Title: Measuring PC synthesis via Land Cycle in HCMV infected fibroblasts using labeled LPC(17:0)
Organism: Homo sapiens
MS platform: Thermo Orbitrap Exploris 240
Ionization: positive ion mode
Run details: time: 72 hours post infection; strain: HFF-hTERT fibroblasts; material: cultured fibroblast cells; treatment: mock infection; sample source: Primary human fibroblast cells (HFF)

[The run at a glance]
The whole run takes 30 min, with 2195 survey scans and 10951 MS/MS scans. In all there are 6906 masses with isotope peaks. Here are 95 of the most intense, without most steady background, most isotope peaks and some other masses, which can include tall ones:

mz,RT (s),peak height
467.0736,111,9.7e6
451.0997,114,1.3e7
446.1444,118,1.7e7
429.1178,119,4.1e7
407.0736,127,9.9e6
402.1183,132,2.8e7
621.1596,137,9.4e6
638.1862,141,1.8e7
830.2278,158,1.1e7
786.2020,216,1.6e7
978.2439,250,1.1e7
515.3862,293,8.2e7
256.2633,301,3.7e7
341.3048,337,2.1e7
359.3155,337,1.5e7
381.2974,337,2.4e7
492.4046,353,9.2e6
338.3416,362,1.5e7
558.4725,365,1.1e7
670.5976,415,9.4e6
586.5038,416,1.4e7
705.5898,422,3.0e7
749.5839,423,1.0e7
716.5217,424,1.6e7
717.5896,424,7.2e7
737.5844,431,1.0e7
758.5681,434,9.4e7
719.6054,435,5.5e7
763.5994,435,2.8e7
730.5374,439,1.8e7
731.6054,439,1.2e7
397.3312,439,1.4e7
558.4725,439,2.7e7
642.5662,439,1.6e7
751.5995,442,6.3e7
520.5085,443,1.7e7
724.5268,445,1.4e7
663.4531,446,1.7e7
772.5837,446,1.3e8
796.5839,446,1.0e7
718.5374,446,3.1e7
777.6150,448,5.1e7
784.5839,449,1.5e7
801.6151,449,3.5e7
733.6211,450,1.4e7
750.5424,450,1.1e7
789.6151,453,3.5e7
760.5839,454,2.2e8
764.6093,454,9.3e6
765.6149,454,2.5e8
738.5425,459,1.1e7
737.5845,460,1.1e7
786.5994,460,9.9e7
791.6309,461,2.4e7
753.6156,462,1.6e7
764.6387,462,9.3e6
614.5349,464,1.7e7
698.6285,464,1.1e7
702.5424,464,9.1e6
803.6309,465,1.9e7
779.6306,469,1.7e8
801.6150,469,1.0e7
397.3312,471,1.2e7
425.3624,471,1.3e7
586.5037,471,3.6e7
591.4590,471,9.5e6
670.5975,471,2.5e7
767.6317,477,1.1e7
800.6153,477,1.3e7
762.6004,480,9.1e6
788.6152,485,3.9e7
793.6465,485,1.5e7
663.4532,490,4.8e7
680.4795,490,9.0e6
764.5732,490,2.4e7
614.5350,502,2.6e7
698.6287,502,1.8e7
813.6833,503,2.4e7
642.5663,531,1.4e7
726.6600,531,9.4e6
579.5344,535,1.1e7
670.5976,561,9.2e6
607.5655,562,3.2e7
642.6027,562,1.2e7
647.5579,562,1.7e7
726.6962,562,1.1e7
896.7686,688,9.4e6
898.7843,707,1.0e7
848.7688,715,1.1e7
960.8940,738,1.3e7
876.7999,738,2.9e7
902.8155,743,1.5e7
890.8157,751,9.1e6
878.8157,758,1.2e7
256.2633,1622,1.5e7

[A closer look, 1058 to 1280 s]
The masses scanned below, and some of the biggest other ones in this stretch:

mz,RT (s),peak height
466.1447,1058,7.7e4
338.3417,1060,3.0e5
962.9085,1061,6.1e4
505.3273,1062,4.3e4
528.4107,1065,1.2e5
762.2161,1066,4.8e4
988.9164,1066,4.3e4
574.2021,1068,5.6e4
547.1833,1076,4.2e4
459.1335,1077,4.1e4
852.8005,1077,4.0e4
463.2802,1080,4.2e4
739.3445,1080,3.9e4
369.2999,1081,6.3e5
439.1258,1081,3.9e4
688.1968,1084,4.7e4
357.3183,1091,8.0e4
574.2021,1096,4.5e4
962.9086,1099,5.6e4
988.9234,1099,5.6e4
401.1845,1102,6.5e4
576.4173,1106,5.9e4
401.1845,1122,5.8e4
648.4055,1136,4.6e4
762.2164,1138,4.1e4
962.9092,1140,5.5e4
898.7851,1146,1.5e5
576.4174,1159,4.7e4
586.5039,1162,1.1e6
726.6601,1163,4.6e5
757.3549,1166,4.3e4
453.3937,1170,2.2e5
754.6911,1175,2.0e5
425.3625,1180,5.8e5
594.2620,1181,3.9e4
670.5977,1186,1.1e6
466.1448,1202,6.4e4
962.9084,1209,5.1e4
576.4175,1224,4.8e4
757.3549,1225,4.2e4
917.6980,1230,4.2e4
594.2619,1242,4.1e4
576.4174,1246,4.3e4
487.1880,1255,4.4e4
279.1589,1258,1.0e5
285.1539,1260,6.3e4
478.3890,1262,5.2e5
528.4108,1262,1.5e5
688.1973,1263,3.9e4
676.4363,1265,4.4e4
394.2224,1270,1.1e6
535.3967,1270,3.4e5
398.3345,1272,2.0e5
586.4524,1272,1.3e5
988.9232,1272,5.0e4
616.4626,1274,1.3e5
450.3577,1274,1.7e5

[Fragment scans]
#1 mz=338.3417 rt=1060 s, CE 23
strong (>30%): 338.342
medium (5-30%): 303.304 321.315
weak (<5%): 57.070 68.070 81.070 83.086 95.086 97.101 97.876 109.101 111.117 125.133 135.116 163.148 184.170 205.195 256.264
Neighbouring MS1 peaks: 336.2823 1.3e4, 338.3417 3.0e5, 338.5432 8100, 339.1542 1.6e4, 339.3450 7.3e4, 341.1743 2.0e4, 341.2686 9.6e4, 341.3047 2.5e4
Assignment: Tentative: FA 22:1 amide (C22H43NO, [M+H]+). Double-bond position and branching are not determined.
Annotated peaks:
  57.070 = C4H9+
  81.070 = C6H9+
  83.086 = C6H11+
  95.086 = C7H11+
  97.101 = C7H13+
  109.101 = C8H13+
  111.117 = C8H15+
  135.116 = C10H15+
  256.264 = C16H34NO+ loss of C6H10
  303.304 = C22H39+ loss of H2O + NH3
  321.315 = C22H41O+ loss of NH3
  338.342 = C22H44NO+ (precursor)

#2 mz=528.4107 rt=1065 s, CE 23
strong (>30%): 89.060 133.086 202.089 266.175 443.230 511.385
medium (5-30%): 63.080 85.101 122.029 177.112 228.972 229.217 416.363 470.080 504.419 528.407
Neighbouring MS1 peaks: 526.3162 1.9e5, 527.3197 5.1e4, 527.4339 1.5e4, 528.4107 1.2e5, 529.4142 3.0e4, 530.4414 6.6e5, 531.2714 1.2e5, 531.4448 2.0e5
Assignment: The ion is C26H58NO9+.
Annotated peaks:
  85.101 = C6H13+
  89.060 = C4H9O2+
  133.086 = C6H13O3+
  177.112 = C8H17O4+
  229.217 = C14H29O2+
  266.175 = C15H24NO3+
  511.385 = C26H55O9+ loss of NH3
  528.407 = C26H58NO9+ (precursor)

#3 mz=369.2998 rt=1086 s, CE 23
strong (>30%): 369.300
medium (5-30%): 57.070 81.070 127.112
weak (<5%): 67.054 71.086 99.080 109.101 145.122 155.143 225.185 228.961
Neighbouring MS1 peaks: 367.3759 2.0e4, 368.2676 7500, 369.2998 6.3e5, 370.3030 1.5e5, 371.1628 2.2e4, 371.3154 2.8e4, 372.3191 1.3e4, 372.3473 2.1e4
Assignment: Best ion formula, uncertain: C22H41O4+.
Annotated peaks:
  57.070 = C4H9+
  67.054 = C5H7+
  71.086 = C5H11+
  81.070 = C6H9+
  99.080 = C6H11O+
  109.101 = C8H13+
  127.112 = C8H15O+
  145.122 = C8H17O2+
  155.143 = C10H19O+
  225.185 = C14H25O2+
  369.300 = C22H41O4+ (precursor)

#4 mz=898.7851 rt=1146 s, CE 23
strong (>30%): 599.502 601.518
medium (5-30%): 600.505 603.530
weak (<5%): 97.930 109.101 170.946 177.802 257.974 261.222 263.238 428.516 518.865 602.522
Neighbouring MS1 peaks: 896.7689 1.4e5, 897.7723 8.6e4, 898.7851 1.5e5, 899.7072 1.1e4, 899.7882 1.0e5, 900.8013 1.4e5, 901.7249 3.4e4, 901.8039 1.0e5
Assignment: Ion C57H104NO6+, likely [M+NH4]+ of C57H100O6; structure open. Likely class: Glycerolipids.
Annotated peaks:
  599.502 = C39H67O4+
  601.518 = C39H69O4+

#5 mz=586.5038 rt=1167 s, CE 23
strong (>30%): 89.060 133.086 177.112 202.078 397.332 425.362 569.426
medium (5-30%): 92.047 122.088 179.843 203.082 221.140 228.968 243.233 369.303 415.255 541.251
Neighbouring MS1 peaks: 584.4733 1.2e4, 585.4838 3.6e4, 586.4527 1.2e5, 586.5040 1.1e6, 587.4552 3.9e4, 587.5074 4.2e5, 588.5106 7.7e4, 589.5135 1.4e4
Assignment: The ion is C34H68NO6+. Likely class: Glycerolipids.
Annotated peaks:
  397.332 = C24H45O4+
  425.362 = C26H49O4+

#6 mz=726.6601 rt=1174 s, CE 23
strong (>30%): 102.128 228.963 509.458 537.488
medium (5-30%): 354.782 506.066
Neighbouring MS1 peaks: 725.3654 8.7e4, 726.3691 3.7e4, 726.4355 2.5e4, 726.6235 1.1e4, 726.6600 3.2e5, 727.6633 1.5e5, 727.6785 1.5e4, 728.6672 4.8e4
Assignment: The ion is C44H88NO6+.
Annotated peaks:
  537.488 = C34H65O4+

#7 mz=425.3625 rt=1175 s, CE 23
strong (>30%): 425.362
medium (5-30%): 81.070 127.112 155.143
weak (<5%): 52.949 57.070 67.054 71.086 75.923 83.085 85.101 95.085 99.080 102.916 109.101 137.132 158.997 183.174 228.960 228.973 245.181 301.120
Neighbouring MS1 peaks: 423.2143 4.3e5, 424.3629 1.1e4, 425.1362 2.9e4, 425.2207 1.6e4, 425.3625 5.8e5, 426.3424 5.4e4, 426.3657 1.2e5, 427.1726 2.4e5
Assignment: The ion is C26H49O4+. May be an in-source fragment.
Annotated peaks:
  57.070 = C4H9+
  67.054 = C5H7+
  71.086 = C5H11+
  81.070 = C6H9+
  83.085 = C6H11+
  85.101 = C6H13+
  95.085 = C7H11+
  99.080 = C6H11O+
  109.101 = C8H13+
  127.112 = C8H15O+
  137.132 = C10H17+
  155.143 = C10H19O+
  183.174 = C12H23O+
  425.362 = C26H49O4+ (precursor)

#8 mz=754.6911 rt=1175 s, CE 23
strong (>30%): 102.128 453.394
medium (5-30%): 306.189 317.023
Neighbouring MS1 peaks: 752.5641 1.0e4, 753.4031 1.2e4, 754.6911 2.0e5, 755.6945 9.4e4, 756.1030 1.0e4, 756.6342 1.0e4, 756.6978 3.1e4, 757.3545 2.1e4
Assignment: The ion is C46H92NO6+.
Annotated peaks:
  453.394 = C28H53O4+

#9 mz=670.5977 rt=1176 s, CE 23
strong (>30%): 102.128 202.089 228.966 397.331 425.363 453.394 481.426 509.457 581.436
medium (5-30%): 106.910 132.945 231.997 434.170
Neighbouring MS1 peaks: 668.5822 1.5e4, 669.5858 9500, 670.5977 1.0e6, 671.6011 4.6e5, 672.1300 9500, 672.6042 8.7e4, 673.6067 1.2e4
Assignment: The ion is C40H80NO6+.
Annotated peaks:
  397.331 = C24H45O4+
  425.363 = C26H49O4+
  453.394 = C28H53O4+
  481.426 = C30H57O4+
  509.457 = C32H61O4+

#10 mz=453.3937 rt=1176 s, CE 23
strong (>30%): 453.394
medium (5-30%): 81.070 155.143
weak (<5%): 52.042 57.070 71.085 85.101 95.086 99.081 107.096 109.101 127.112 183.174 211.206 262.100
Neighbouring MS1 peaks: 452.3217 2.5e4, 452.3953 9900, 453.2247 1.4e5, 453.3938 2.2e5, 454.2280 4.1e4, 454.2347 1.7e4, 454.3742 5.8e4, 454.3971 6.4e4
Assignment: The ion is C28H53O4+. May be an in-source fragment.
Annotated peaks:
  57.070 = C4H9+
  71.085 = C5H11+
  81.070 = C6H9+
  85.101 = C6H13+
  95.086 = C7H11+
  99.081 = C6H11O+
  109.101 = C8H13+
  127.112 = C8H15O+
  155.143 = C10H19O+
  183.174 = C12H23O+
  211.206 = C14H27O+
  453.394 = C28H53O4+ (precursor)

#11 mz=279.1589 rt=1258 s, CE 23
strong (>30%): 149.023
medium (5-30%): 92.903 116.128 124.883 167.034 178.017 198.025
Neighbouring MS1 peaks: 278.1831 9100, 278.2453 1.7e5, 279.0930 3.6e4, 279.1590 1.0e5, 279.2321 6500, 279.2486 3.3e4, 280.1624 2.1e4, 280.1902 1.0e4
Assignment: Ion C16H23O4+, likely [M+H]+ of C16H22O4; structure open. Likely class: Benzene and substituted derivatives.
Annotated peaks:
  149.023 = C8H5O3+
  167.034 = C8H7O4+

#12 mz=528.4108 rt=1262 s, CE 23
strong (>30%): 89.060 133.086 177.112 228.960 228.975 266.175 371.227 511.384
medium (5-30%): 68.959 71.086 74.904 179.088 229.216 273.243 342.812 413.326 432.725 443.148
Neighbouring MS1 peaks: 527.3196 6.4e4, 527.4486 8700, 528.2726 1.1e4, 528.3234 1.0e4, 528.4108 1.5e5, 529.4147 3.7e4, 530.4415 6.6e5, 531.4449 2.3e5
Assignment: The ion is C26H58NO9+.
Annotated peaks:
  71.086 = C5H11+
  89.060 = C4H9O2+
  133.086 = C6H13O3+
  177.112 = C8H17O4+
  229.216 = C14H29O2+
  266.175 = C15H24NO3+
  273.243 = C16H33O3+
  371.227 = C16H35O9+
  413.326 = C24H45O5+
  511.384 = C26H55O9+ loss of NH3

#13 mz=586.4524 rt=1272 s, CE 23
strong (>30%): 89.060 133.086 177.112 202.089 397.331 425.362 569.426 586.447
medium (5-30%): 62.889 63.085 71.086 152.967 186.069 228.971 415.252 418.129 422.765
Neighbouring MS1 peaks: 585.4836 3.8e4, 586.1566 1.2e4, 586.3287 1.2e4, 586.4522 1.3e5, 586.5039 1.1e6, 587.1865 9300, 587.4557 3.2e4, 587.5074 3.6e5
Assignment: Best ion formula, uncertain: C29H64NO10+. The spectrum may be mixed.
Annotated peaks:
  71.086 = C5H11+
  89.060 = C4H9O2+
  133.086 = C6H13O3+
  177.112 = C8H17O4+
  425.362 = C26H49O4+
  569.426 = C29H61O10+ loss of NH3
  586.447 = C29H64NO10+ (precursor)

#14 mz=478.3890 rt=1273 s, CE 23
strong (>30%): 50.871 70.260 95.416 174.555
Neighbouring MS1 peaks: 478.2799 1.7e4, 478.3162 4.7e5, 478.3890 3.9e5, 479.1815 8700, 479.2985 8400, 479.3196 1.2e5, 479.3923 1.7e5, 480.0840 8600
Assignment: Best ion formula, uncertain: C29H52NO4+. This scan alone may not settle the call. Much of the strong signal is not assigned to this ion. The spectrum may be mixed.

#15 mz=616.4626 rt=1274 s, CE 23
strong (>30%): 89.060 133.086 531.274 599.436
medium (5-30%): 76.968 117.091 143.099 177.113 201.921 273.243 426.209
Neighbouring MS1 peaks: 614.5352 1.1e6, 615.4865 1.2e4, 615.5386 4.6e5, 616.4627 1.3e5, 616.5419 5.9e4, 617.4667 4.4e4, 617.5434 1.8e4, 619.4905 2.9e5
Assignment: [M+NH4]+ of C30H62O11; a weak lead is CCCCCCCCCCOCCOCCOCCOCCOCCOCCOCCOCCOCCOCCO or something close to it.
Possible structures for C30H62O11 [M+NH4]+ (probability):
  CCCCCCCCCCOCCOCCOCCOCCOCCOCCOCCOCCOCCOCCO, p=0.50
  CCCCCCCCCCC(O)COCCOCCOCCOCCOCCOCCOCCOCCOCCO, p=0.03
  not listed, p=0.47
Annotated peaks:
  89.060 = C4H9O2+
  117.091 = C6H13O2+
  133.086 = C6H13O3+
  177.113 = C8H17O4+
  599.436 = C30H63O11+ loss of NH3

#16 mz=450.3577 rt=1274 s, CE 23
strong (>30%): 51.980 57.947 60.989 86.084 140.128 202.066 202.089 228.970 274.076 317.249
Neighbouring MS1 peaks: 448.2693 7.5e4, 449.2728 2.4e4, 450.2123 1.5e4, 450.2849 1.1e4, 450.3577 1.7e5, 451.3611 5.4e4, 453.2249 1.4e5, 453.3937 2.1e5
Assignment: Best ion formula, uncertain: C27H48NO4+. This scan alone may not settle the call. Much of the strong signal is not assigned to this ion.

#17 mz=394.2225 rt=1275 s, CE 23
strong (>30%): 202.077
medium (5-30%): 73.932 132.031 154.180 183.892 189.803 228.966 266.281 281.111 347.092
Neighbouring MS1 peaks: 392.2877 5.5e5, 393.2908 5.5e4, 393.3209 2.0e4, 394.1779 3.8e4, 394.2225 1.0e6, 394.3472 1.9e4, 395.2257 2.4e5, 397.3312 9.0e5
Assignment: Best ion formula, uncertain: C21H32NO6+. This scan alone may not settle the call.

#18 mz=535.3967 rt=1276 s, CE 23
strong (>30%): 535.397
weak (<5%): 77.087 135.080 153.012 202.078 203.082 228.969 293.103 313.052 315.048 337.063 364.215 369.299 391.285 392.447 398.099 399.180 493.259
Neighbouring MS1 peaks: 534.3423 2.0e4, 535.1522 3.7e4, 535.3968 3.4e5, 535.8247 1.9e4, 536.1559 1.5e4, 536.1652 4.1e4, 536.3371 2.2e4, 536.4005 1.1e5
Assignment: Best ion formula, uncertain: C30H56NaO6+. This ion alone may not settle the call.

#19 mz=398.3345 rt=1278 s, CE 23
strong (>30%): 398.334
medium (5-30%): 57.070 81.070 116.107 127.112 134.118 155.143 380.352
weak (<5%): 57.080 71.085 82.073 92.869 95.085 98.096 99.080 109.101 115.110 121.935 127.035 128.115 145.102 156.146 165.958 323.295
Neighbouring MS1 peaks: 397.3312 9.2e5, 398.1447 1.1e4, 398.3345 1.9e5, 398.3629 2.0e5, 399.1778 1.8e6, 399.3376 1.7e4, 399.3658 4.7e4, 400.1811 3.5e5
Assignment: The ion is C24H45O4+. What was isolated is the M+1 isotope of that ion. The spectrum may be mixed.

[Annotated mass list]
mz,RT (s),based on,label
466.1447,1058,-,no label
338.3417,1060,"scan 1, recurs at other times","tentatively FA 22:1 amide or an isomer, C22H43NO [M+H]+, usually a lab contaminant (perhaps background, or a peak's tail)"
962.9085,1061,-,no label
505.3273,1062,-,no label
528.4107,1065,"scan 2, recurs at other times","C26H58NO9+ (perhaps background, or a peak's tail)"
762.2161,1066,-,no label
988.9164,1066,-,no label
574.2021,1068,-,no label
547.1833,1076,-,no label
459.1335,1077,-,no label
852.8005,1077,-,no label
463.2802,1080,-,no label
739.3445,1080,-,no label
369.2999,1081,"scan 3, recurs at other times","tentatively C22H41O4+ (perhaps background, or a peak's tail)"
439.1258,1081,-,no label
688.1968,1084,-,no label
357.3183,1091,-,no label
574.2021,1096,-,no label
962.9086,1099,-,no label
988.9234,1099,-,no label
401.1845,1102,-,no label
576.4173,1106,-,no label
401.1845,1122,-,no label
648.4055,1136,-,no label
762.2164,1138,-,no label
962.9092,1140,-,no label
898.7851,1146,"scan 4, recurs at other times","probably C57H100O6 [M+NH4]+ (perhaps background, or a peak's tail)"
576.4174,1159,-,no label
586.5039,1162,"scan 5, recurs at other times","C34H68NO6+ (perhaps background, or a peak's tail)"
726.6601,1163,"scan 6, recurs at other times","C44H88NO6+ (perhaps background, or a peak's tail)"
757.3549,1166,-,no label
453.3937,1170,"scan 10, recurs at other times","C28H53O4+ (perhaps background, or a peak's tail)"
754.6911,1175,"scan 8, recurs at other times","C46H92NO6+ (perhaps background, or a peak's tail)"
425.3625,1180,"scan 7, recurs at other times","C26H49O4+ (perhaps background, or a peak's tail)"
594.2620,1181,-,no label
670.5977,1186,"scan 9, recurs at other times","C40H80NO6+ (perhaps background, or a peak's tail)"
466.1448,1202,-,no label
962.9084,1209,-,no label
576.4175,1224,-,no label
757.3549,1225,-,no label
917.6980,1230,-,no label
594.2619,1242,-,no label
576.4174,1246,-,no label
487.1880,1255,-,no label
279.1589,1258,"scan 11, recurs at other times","probably C16H22O4 [M+H]+ (perhaps background, or a peak's tail)"
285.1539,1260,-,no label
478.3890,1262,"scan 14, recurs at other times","tentatively C29H52NO4+ (the spectrum may be mixed) (perhaps background, or a peak's tail)"
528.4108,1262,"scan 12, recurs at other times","C26H58NO9+ (perhaps background, or a peak's tail)"
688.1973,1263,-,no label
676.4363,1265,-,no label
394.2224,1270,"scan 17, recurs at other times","tentatively C21H32NO6+ (perhaps background, or a peak's tail)"
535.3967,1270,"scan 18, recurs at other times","tentatively C30H56NaO6+ (perhaps background, or a peak's tail)"
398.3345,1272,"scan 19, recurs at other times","perhaps an isotope peak of C24H45O4+ (perhaps background, or a peak's tail)"
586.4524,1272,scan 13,tentatively C29H64NO10+ (the spectrum may be mixed)
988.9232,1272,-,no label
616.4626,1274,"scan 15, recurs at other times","tentatively CCCCCCCCCCOCCOCCOCCOCCOCCOCCOCCOCCOCCOCCO or an isomer, C30H62O11 [M+NH4]+, usually a lab contaminant (perhaps background, or a peak's tail)"
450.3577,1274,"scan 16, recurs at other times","tentatively C27H48NO4+ (the spectrum may be mixed) (perhaps background, or a peak's tail)"